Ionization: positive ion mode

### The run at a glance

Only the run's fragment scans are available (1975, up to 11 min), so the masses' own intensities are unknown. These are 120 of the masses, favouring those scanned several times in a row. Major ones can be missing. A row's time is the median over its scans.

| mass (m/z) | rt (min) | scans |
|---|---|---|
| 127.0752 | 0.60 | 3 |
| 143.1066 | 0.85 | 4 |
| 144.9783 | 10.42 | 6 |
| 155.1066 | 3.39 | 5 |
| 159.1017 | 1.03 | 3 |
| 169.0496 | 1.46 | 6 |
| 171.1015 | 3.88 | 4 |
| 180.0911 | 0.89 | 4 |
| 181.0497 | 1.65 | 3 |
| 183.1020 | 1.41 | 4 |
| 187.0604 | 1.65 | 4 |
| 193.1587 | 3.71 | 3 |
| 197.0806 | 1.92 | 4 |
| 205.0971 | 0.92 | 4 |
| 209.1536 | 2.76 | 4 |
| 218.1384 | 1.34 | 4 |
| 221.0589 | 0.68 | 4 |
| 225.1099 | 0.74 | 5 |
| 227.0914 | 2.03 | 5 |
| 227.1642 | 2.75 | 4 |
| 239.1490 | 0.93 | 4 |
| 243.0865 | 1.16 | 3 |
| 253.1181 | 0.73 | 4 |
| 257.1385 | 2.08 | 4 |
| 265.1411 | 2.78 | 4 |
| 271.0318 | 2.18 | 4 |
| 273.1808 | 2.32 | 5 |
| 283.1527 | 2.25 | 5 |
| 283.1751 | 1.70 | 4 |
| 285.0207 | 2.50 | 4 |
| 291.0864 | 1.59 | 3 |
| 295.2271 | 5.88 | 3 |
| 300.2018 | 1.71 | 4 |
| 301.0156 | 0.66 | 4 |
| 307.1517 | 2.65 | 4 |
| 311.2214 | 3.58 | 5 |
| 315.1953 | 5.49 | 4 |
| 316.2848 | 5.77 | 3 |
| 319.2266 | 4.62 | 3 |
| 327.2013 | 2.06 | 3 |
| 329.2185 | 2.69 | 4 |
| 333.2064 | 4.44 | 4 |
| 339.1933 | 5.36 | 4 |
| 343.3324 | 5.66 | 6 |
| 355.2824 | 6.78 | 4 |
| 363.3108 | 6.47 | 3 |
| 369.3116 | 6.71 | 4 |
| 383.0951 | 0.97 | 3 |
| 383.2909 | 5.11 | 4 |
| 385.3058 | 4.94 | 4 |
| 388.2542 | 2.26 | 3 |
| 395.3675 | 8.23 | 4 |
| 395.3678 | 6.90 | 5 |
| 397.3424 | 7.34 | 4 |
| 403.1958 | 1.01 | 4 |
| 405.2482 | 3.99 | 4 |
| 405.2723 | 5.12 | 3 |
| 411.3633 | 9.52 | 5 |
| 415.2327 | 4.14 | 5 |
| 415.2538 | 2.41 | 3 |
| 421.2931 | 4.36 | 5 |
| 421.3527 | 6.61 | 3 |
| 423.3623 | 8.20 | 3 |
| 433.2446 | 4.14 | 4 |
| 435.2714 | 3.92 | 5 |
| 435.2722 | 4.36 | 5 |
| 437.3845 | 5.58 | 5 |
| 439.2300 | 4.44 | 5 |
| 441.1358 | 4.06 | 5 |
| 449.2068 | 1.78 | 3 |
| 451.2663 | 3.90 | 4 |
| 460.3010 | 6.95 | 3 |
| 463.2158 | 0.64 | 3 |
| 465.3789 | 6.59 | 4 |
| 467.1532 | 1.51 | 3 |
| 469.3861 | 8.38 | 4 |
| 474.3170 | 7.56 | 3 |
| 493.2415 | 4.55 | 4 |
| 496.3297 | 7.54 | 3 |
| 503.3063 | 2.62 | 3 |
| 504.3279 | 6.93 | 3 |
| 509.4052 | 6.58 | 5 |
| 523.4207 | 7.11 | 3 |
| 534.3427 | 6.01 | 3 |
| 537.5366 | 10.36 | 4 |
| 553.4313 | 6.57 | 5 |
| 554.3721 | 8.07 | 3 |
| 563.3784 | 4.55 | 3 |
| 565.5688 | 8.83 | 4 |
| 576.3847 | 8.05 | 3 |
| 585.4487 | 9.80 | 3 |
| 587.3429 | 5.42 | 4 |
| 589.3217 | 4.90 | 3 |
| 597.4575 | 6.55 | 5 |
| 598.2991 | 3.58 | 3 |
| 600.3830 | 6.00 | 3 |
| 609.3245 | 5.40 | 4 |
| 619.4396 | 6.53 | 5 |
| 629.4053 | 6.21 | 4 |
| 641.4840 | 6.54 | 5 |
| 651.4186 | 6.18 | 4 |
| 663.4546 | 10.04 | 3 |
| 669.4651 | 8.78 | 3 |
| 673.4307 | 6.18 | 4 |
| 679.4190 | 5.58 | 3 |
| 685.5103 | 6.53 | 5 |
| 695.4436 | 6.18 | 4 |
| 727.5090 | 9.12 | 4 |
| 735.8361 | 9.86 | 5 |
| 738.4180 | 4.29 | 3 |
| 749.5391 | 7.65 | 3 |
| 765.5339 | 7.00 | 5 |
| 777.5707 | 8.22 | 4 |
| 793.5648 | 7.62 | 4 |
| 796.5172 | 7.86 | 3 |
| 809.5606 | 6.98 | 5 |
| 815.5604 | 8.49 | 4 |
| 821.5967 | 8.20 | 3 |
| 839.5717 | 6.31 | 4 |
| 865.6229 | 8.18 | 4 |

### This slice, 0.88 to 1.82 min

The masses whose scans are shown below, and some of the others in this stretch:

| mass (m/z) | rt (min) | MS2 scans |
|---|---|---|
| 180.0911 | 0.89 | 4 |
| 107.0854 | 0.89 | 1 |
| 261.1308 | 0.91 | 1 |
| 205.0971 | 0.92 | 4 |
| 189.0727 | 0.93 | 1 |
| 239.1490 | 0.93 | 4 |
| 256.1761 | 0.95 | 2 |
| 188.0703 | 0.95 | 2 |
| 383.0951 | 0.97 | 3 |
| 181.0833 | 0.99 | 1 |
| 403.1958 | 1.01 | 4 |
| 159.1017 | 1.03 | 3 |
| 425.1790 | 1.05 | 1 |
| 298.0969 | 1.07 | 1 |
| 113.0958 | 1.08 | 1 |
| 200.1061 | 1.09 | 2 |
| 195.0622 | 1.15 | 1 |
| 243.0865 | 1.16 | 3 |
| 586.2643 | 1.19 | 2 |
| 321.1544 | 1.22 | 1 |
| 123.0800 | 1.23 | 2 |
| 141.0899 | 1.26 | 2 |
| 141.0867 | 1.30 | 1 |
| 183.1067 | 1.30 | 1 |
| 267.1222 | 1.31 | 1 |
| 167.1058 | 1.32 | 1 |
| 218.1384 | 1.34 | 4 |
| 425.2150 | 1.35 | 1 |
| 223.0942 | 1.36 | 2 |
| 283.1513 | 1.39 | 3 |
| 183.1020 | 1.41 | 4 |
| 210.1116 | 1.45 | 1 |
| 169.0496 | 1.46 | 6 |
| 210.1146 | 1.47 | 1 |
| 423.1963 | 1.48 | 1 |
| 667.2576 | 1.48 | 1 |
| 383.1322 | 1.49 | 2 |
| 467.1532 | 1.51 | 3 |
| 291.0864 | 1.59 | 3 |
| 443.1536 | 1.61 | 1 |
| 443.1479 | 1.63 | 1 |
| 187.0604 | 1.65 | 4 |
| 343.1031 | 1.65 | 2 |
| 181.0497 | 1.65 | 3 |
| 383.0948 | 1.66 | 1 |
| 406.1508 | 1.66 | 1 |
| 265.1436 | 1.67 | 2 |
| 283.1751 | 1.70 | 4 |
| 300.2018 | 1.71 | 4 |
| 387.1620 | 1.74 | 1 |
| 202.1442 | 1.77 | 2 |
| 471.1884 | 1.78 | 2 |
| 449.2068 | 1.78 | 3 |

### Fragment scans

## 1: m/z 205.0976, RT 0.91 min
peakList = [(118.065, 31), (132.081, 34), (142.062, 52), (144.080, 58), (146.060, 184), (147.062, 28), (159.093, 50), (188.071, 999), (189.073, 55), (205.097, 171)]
[M+H]+ of Tryptophan (C11H12N2O2); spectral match. NC(Cc1c[nH]c2ccccc12)C(=O)O Could also be O=C(O)CNCc1c[nH]c2ccccc12.
Fragment ions:
- 205.097 precursor
- 188.071 C11H10NO2+
- 146.060 C9H8NO+
- 144.080 C10H10N+
- 132.081 C9H10N+
- 118.065 C8H8N+

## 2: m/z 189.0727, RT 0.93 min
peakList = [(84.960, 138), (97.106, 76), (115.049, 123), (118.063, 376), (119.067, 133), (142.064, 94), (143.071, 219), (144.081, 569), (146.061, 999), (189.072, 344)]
Formula: undetermined. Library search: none.

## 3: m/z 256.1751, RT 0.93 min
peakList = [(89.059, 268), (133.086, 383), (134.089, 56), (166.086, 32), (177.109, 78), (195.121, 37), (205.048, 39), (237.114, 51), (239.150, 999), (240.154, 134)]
The ion is C10H26NO6+. A better scan would help confirm this.

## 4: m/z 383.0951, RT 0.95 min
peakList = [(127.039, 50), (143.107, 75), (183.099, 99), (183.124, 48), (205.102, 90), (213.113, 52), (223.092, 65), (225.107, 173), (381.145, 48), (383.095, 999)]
Best ion formula, uncertain: C15H20NaO10+. A better scan would help confirm this.

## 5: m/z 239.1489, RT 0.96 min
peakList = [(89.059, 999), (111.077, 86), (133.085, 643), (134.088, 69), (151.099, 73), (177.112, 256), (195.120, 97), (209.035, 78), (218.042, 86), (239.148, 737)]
Tentatively pentaethylene glycol, OCCOCCOCCOCCOCCO or a related isomer (C10H22O6, [M+H]+). A better scan would help confirm this.
Possible structures for C10H22O6 [M+H]+ (probability):
- 0.35 pentaethylene glycol, OCCOCCOCCOCCOCCO
- 0.65 none of these
Fragment ions:
- 239.148 precursor
- 133.085 C6H13O3+
- 89.059 C4H9O2+

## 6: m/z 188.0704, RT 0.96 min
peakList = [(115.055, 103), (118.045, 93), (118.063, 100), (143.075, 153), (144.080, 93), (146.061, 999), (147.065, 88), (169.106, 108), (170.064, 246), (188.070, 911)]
Appears at about the same time as scan 1, and together they fit one molecule, C11H12N2O2, as [M+H]+ there and [M+H-NH3]+ here. That would make the ion C11H10NO2+.

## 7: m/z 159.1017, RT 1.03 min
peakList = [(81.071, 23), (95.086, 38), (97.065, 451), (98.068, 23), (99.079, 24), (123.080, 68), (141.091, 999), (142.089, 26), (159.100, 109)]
Ion C8H15O3+, likely [M+H]+ of C8H14O3; structure open.
Possible structures for C8H14O3 [M+H]+ (probability):
- 0.10 7-keto-n-caprylic acid, CC(=O)CCCCCC(=O)O
- 0.90 none of these
Fragment ions:
- 159.100 precursor
- 141.091 C8H13O2+
- 123.080 C8H11O+
- 97.065 C6H9O+

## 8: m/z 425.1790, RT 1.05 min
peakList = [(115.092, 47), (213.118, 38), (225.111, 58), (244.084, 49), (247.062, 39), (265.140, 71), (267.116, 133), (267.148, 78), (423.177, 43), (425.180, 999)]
Ranked ion formulas (unconfirmed): C20H24F3N4O3+ 0.10. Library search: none.

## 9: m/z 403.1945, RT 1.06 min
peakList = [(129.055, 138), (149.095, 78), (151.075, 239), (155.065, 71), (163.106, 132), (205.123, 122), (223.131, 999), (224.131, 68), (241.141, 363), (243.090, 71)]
The ion is C19H31O9+. A better scan would help confirm this.

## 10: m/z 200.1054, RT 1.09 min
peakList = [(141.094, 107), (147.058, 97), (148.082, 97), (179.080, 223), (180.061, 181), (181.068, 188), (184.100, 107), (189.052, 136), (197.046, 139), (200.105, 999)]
Formula: undetermined. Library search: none.

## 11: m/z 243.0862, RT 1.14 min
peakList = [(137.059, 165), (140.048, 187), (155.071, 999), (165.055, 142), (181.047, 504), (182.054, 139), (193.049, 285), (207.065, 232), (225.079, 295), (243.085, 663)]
Ion C11H15O6+, likely [M+H]+ of C11H14O6; structure open.
Possible structures for C11H14O6 [M+H]+ (probability):
- 0.48 2,3-dihydroxy-1-(4-hydroxy-3,5-dimethoxyphenyl)propan-1-one, COc1cc(C(=O)C(O)CO)cc(OC)c1O
- 0.04 syringylglycerol, COc1cc(C(=O)OCCO)cc(OC)c1O
- 0.48 none of these
Fragment ions:
- 243.085 precursor
- 207.065 C11H11O4+
- 193.049 C10H9O4+
- 165.055 C9H9O3+
- 155.071 C8H11O3+
- 137.059 C8H9O2+

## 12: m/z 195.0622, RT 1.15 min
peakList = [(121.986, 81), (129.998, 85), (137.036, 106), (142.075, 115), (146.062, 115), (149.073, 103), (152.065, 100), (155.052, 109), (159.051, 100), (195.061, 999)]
Best ion formula, uncertain: C8H12NaO4+. A better scan would help confirm this.

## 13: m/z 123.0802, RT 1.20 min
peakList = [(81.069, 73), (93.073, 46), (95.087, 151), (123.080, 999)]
The ion is C8H11O+. A better scan would help confirm this.

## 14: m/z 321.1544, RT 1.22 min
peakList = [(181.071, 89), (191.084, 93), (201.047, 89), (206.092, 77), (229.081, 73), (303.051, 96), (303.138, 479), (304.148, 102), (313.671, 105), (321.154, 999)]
Formula: undetermined. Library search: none.

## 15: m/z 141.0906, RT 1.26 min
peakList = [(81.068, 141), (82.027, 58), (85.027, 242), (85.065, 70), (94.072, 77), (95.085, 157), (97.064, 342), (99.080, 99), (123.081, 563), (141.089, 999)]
The ion is C8H13O2+. A better scan would help confirm this.
Possible structures for C8H12O2 [M+H]+ (probability):
- 0.18 Dimedone, CC1(C)CC(=O)CC(=O)C1
- 0.03 5-hydroxy-2,3-dimethylcyclohex-2-en-1-one, CC1=C(C)C(=O)CC(O)C1
- 0.03 5-but-3-en-2-yloxolan-2-one, C=CC(C)C1CCC(=O)O1
- 0.76 none of these
Fragment ions:
- 141.089 precursor
- 123.081 C8H11O+
- 99.080 C6H11O+
- 97.064 C6H9O+
- 95.085 C7H11+
- 85.065 C5H9O+
- 85.027 C4H5O2+

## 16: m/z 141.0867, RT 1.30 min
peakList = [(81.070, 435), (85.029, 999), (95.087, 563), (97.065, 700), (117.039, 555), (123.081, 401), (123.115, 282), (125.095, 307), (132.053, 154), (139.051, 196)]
Formula: undetermined. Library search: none.

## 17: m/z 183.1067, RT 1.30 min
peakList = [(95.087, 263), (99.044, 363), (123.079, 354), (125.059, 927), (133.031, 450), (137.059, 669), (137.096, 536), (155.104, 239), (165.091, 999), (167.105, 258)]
Formula: undetermined. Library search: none.

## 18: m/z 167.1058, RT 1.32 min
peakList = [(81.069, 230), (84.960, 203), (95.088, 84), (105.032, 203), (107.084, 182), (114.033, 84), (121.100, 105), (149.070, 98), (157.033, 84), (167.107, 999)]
The ion is C10H15O2+. A better scan would help confirm this.

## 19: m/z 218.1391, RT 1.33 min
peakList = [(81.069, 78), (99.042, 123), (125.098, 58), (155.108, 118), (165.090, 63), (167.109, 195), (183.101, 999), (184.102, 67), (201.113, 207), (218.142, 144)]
Ion C10H20NO4+, likely [M+NH4]+ of C10H16O4; structure open. A better scan would help confirm this.
Possible structures for C10H16O4 [M+NH4]+ (probability):
- 0.29 6,9-dioxo-decanoic acid, CC(=O)CCC(=O)CCCCC(=O)O
- 0.04 2-[1-(carboxymethyl)cyclohexyl]acetic acid, O=C(O)CC1(CC(=O)O)CCCCC1
- 0.67 none of these
Fragment ions:
- 183.101 C10H15O3+
- 165.090 C10H13O2+
- 81.069 C6H9+

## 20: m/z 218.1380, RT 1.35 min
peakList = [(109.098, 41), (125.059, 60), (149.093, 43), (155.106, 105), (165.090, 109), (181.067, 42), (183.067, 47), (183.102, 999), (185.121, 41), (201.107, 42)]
Ion C10H20NO4+, likely [M+NH4]+ of C10H16O4; structure open.
Possible structures for C10H16O4 [M+NH4]+ (probability):
- 0.06 6,9-dioxo-decanoic acid, CC(=O)CCC(=O)CCCCC(=O)O
- 0.04 2-[1-(carboxymethyl)cyclohexyl]acetic acid, O=C(O)CC1(CC(=O)O)CCCCC1
- 0.04 CC12CCC3(C)C(C)(OOC3(C)O1)O2
- 0.86 none of these
Fragment ions:
- 183.102 C10H15O3+
- 165.090 C10H13O2+
- 155.106 C9H15O2+
- 125.059 C7H9O2+

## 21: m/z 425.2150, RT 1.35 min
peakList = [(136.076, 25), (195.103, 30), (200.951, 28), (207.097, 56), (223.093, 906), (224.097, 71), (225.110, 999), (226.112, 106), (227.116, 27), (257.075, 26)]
Best ion formula, uncertain: C20H34NaO8+. A better scan would help confirm this.
Fragment ions:
- 225.110 C10H18NaO4+
- 223.093 C10H16NaO4+

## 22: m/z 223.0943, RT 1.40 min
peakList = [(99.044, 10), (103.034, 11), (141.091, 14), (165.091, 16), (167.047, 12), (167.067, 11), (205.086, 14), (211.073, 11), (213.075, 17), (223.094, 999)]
Elutes with scan 19, and together they fit one molecule, C10H16O4, as [M+NH4]+ there and [M+Na]+ here. That would make the ion C10H16NaO4+.

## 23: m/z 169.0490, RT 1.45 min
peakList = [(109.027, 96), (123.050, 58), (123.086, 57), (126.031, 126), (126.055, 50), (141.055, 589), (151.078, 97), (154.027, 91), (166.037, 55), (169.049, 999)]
Ion C8H9O4+, likely [M+H]+ of C8H8O4; structure open.
Possible structures for C8H8O4 [M+H]+ (probability):
- 0.39 2,6-Dimethoxyquinone, COC1=CC(=O)C=C(OC)C1=O
- 0.06 3-methoxy-6-methylcyclohex-5-ene-1,2,4-trione, COC1C(=O)C=C(C)C(=O)C1=O
- 0.55 none of these
Fragment ions:
- 169.049 precursor
- 141.055 C7H9O3+
- 126.031 C6H6O3+•

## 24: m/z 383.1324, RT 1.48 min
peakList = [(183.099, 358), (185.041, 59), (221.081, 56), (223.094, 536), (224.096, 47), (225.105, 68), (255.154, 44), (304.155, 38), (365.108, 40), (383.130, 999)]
Best ion formula, uncertain: C16H24NaO9+. A better scan would help confirm this.
Possible structures for C16H24O9 [M+Na]+ (probability):
- 0.10 Deoxyloganic acid (Not validated), CC1CCC2C(C(=O)O)=COC(OC3OC(CO)C(O)C(O)C3O)C12
- 0.90 none of these
Fragment ions:
- 383.130 precursor
- 223.094 C10H16NaO4+
- 221.081 C12H13O4+
- 185.041 C6H10NaO5+
- 183.099 C8H16NaO3+

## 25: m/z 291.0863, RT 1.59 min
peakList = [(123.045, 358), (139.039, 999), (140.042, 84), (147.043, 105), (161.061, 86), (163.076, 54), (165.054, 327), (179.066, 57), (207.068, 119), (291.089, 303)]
The ion is C15H15O6+. A better scan would help confirm this.
Possible structures for C15H14O6 [M+H]+ (probability):
- 0.23 epicatechin, Oc1cc(O)c2c(c1)OC(c1ccc(O)c(O)c1)C(O)C2
- 0.04 O=C1C=CC(C2Oc3cc(O)cc(O)c3CC2O)CC1=O
- 0.73 none of these
Fragment ions:
- 291.089 precursor
- 165.054 C9H9O3+
- 163.076 C10H11O2+
- 147.043 C9H7O2+
- 139.039 C7H7O3+

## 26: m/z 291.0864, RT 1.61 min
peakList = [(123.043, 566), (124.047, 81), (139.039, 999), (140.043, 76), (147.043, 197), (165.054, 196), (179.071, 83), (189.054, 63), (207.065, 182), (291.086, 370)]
[M+H]+, C15H14O6, C1c2c(O)cc(O)cc2OC(c2ccc(O)c(O)c2)C1O, epicatechin [level 2] Could also be 3`,4,4`,5,7-Pentahydroxyflavan (Oc1cc(O)c2c(c1)OC(c1ccc(O)c(O)c1)CC2O). Class: Flavonoids.
Fragment ions:
- 291.086 precursor
- 207.065 C11H11O4+
- 189.054 C11H9O3+
- 179.071 C10H11O3+
- 165.054 C9H9O3+
- 147.043 C9H7O2+
- 139.039 C7H7O3+

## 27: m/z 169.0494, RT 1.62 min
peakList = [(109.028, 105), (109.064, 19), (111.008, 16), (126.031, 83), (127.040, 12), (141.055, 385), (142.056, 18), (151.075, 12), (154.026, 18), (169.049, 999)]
The ion is C8H9O4+.
Fragment ions:
- 169.049 precursor
- 141.055 C7H9O3+
- 126.031 C6H6O3+•
- 111.008 C5H3O3+
- 109.028 C6H5O2+

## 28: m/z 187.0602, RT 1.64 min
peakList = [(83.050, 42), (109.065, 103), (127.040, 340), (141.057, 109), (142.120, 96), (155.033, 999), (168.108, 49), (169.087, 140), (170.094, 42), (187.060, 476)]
Ion C8H11O5+, likely [M+H]+ of C8H10O5; structure open. A better scan would help confirm this.
Possible structures for C8H10O5 [M+H]+ (probability):
- 0.05 COC1OCC(O)C2OC(=O)C=C12
- 0.03 COC(=O)CC1=COCC(O)C1=O (in silico)
- 0.03 methyl 5-hydroxy-4,5-dimethyl-2-oxofuran-3-carboxylate, COC(=O)C1=C(C)C(C)(O)OC1=O
- 0.89 none of these
Fragment ions:
- 187.060 precursor
- 155.033 C7H7O4+
- 109.065 C7H9O+
- 83.050 C5H7O+

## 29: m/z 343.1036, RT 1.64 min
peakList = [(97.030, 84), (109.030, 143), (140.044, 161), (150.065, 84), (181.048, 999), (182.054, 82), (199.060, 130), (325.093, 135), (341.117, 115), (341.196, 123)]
Best ion formula, uncertain: C15H19O9+. A better scan would help confirm this.
Fragment ions:
- 199.060 C9H11O5+
- 181.048 C9H9O4+

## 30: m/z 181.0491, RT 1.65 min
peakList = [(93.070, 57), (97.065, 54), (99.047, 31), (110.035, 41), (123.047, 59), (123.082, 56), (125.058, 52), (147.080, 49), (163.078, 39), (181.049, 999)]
Best ion formula, uncertain: C9H9O4+.

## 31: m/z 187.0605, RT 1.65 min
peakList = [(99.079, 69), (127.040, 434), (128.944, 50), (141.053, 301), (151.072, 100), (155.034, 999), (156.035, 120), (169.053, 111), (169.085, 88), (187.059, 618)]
Ion C8H11O5+, likely [M+H]+ of C8H10O5; structure open. A better scan would help confirm this.
Possible structures for C8H10O5 [M+H]+ (probability):
- 0.12 methyl 2-(3-methoxy-5-oxo-2H-furan-2-yl)acetate, COC(=O)CC1OC(=O)C=C1OC
- 0.03 methyl 4-methoxy-2-methyl-5-oxo-2H-furan-3-carboxylate, COC(=O)C1=C(OC)C(=O)OC1C
- 0.85 none of these
Fragment ions:
- 187.059 precursor
- 155.034 C7H7O4+
- 141.053 C7H9O3+
- 127.040 C6H7O3+
- 99.079 C6H11O+

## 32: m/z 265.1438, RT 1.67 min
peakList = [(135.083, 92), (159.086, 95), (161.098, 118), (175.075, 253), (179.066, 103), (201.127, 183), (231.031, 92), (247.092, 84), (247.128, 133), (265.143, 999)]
The ion is C15H21O4+.

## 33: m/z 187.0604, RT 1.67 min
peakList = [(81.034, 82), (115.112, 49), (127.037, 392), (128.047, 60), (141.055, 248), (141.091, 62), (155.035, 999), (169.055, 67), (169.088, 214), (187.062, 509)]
Precursor loses CH4O to 155.035, CH2O2 to 141.055. By mass alone: 141.055 C7H9O3+, 81.034 C5H5O+. Formula: undetermined. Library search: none.

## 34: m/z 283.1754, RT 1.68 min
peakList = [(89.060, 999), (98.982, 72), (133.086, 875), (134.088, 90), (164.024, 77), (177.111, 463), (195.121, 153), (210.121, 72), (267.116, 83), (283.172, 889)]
Ranked ion formulas (unconfirmed): C12H27O7+ 0.51. The first would be C12H26O7 as [M+H]+. Under C12H27O7+: fragment formulas: 133.086 C6H13O3+, 89.060 C4H9O2+. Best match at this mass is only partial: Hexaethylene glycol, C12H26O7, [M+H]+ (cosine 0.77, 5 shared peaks).

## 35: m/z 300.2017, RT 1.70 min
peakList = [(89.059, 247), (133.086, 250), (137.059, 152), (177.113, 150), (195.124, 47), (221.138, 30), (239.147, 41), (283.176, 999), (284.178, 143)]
[M+NH4]+ of C12H26O7: Hexaethylene glycol, OCCOCCOCCOCCOCCOCCO.
Possible structures for C12H26O7 [M+NH4]+ (probability):
- 0.94 Hexaethylene glycol, OCCOCCOCCOCCOCCOCCO
- 0.06 none of these
Fragment ions:
- 283.176 C12H27O7+
- 137.059 C8H9O2+
- 133.086 C6H13O3+
- 89.059 C4H9O2+

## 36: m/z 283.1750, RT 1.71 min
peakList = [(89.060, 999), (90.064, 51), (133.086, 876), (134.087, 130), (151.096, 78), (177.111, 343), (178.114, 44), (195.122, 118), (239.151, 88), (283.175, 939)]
Elutes with scan 35, and together they fit one molecule, C12H26O7, as [M+NH4]+ there and [M+H]+ here. Level 3: C12H26O7 | [M+H]+ | Hexaethylene glycol or isomer | OCCOCCOCCOCCOCCOCCO.
Fragment ions:
- 283.175 precursor
- 195.122 C8H19O5+
- 151.096 C6H15O4+
- 133.086 C6H13O3+
- 89.060 C4H9O2+

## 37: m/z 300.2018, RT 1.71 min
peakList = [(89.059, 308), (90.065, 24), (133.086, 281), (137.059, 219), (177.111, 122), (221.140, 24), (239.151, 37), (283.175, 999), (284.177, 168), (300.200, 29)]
[M+NH4]+ of C12H26O7: Hexaethylene glycol, OCCOCCOCCOCCOCCOCCO.
Possible structures for C12H26O7 [M+NH4]+ (probability):
- 0.94 Hexaethylene glycol, OCCOCCOCCOCCOCCOCCO
- 0.06 none of these
Fragment ions:
- 300.200 precursor
- 283.175 C12H27O7+
- 137.059 C8H9O2+
- 133.086 C6H13O3+
- 89.059 C4H9O2+

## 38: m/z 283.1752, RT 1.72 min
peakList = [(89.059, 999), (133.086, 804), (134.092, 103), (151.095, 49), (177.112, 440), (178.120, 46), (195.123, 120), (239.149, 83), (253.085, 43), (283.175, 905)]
Elutes with scan 35, and together they fit one molecule, C12H26O7, as [M+NH4]+ there and [M+H]+ here. Level 2: Hexaethylene glycol | C12H26O7 | [M+H]+ | OCCOCCOCCOCCOCCOCCO No standard was run, so an isomer is possible.
Fragment ions:
- 283.175 precursor
- 239.149 C10H23O6+
- 133.086 C6H13O3+
- 89.059 C4H9O2+

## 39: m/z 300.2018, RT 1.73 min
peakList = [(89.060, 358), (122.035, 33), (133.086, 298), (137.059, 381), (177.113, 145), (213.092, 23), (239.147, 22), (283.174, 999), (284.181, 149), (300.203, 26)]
[M+NH4]+ of C12H26O7: Hexaethylene glycol, OCCOCCOCCOCCOCCOCCO. Likely class: Organooxygen compounds.
Possible structures for C12H26O7 [M+NH4]+ (probability):
- 0.92 Hexaethylene glycol, OCCOCCOCCOCCOCCOCCO
- 0.08 none of these
Fragment ions:
- 300.203 precursor
- 283.174 C12H27O7+
- 137.059 C8H9O2+
- 133.086 C6H13O3+
- 89.060 C4H9O2+

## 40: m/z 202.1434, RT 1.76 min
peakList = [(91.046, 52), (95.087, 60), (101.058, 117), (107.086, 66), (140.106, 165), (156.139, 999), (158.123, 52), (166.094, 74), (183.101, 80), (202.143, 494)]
Ion C10H20NO3+, likely [M+H]+ of C10H19NO3; structure open.
Fragment ions:
- 202.143 precursor
- 156.139 C9H18NO+
- 140.106 C8H14NO+
- 107.086 C8H11+

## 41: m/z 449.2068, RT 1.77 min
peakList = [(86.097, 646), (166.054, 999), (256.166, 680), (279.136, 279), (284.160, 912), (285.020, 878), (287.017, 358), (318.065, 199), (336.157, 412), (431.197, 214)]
Ion C18H33N4O7S+, likely [M+H]+ of C18H32N4O7S; structure open. Likely class: Polypeptides.
Fragment ions:
- 431.197 C18H31N4O6S+
- 336.157 C13H26N3O5S+
- 318.065 C12H16NO7S+
- 284.160 C13H22N3O4+
- 279.136 C11H23N2O4S+
- 256.166 C12H22N3O3+
- 166.054 C5H12NO3S+
- 86.097 C5H12N+

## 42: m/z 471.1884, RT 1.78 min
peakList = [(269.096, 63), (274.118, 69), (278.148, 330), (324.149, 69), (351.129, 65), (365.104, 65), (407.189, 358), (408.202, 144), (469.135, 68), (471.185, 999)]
Comes out with scan 41, and together they fit one molecule, C18H32N4O7S, as [M+H]+ there and [M+Na]+ here. That would make the ion C18H32N4NaO7S+.
Fragment ions:
- 471.185 precursor
- 407.189 C17H28N4NaO6+
- 351.129 C10H24N4NaO6S+

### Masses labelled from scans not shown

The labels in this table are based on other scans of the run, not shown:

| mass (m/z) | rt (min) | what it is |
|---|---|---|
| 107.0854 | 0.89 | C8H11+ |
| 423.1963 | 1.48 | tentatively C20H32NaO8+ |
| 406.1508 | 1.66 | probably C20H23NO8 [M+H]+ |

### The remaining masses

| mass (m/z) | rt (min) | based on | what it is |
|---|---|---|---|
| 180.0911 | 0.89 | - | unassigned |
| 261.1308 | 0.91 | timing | probably [M+Na]+ of the molecule that gives 239.1490 (tentatively pentaethylene glycol or an isomer), usually a lab contaminant |
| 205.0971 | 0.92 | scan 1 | putatively Tryptophan or an isomer, C11H12N2O2 [M+H]+ |
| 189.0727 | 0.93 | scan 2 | unassigned |
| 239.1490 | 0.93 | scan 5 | tentatively pentaethylene glycol or an isomer, C10H22O6 [M+H]+, usually a lab contaminant |
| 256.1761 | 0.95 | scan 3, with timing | probably [M+NH4]+ of the molecule that gives 239.1490 (tentatively pentaethylene glycol or an isomer), usually a lab contaminant |
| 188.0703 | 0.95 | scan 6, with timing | probably [M+H-NH3]+ of the molecule that gives 205.0971 (putatively Tryptophan or an isomer) |
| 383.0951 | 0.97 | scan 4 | tentatively C15H20NaO10+ |
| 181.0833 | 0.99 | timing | probably [M+Na]+ of the molecule that gives 159.1017 (C8H14O3) |
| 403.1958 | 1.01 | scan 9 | probably C19H31O9+ |
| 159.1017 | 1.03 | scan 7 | probably C8H14O3 [M+H]+ |
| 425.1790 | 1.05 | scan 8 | unassigned |
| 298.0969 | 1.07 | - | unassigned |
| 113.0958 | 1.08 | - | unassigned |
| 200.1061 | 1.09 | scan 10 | unassigned |
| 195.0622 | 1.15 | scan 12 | tentatively C8H12NaO4+ |
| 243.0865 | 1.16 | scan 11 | probably C11H14O6 [M+H]+ |
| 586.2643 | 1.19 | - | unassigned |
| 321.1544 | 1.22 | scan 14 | unassigned |
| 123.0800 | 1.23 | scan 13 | probably C8H11O+ |
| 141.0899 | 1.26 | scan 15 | probably C8H13O2+ |
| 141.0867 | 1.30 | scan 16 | unassigned |
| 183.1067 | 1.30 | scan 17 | unassigned |
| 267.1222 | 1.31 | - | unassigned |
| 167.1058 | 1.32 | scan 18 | probably C10H15O2+ |
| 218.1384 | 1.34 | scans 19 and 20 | probably C10H16O4 [M+NH4]+ |
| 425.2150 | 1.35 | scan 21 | tentatively C20H34NaO8+ |
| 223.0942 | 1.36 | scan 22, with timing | probably [M+Na]+ of the molecule that gives 218.1384 (C10H16O4) |
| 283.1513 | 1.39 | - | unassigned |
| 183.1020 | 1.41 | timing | probably [M+H-H2O]+ of the molecule that gives 218.1384 (C10H16O4) |
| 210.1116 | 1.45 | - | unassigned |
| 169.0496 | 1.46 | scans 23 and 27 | probably C8H8O4 [M+H]+ |
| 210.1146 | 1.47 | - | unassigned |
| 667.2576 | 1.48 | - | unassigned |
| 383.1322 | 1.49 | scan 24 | tentatively C16H24NaO9+ |
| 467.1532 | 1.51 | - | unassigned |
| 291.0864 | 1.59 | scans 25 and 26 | putatively epicatechin or an isomer, C15H14O6 [M+H]+ |
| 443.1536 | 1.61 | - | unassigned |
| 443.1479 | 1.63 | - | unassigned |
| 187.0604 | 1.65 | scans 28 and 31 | probably C8H10O5 [M+H]+ |
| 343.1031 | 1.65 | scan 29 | tentatively C15H19O9+ |
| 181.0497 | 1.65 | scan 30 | tentatively C9H9O4+ |
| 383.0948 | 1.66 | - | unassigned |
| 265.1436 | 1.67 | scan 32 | probably C15H21O4+ |
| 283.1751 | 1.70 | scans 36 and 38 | putatively Hexaethylene glycol, C12H26O7 [M+H]+, usually a lab contaminant |
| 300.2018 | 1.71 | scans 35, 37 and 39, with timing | probably [M+NH4]+ of the molecule that gives 283.1751 (putatively Hexaethylene glycol), usually a lab contaminant |
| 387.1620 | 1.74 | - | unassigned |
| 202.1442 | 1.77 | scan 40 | probably C10H19NO3 [M+H]+ |
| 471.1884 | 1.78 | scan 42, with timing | probably [M+Na]+ of the molecule that gives 449.2068 (C18H32N4O7S) |
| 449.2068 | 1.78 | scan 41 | probably C18H32N4O7S [M+H]+ |

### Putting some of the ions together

- At 0.92 min, 2 masses probably come from one molecule, putatively Tryptophan or an isomer (C11H12N2O2): 205.0971 [M+H]+ and 188.0703 [M+H-NH3]+.
- At 0.93 min, 3 masses probably come from one molecule, tentatively pentaethylene glycol or an isomer (C10H22O6), usually a lab contaminant: 239.1490 [M+H]+, 261.1308 [M+Na]+ and 256.1761 [M+NH4]+.
- At 1.03 min, 2 masses probably come from one molecule, C8H14O3: 159.1017 [M+H]+ and 181.0833 [M+Na]+.
- At 1.34 min, 3 masses probably come from one molecule, C10H16O4: 218.1384 [M+NH4]+, 223.0942 [M+Na]+ and 183.1020 [M+H-H2O]+.
- At 1.70 min, 2 masses probably come from one molecule, putatively Hexaethylene glycol (C12H26O7), usually a lab contaminant: 283.1751 [M+H]+ and 300.2018 [M+NH4]+.
- At 1.78 min, 2 masses probably come from one molecule, C18H32N4O7S: 449.2068 [M+H]+ and 471.1884 [M+Na]+.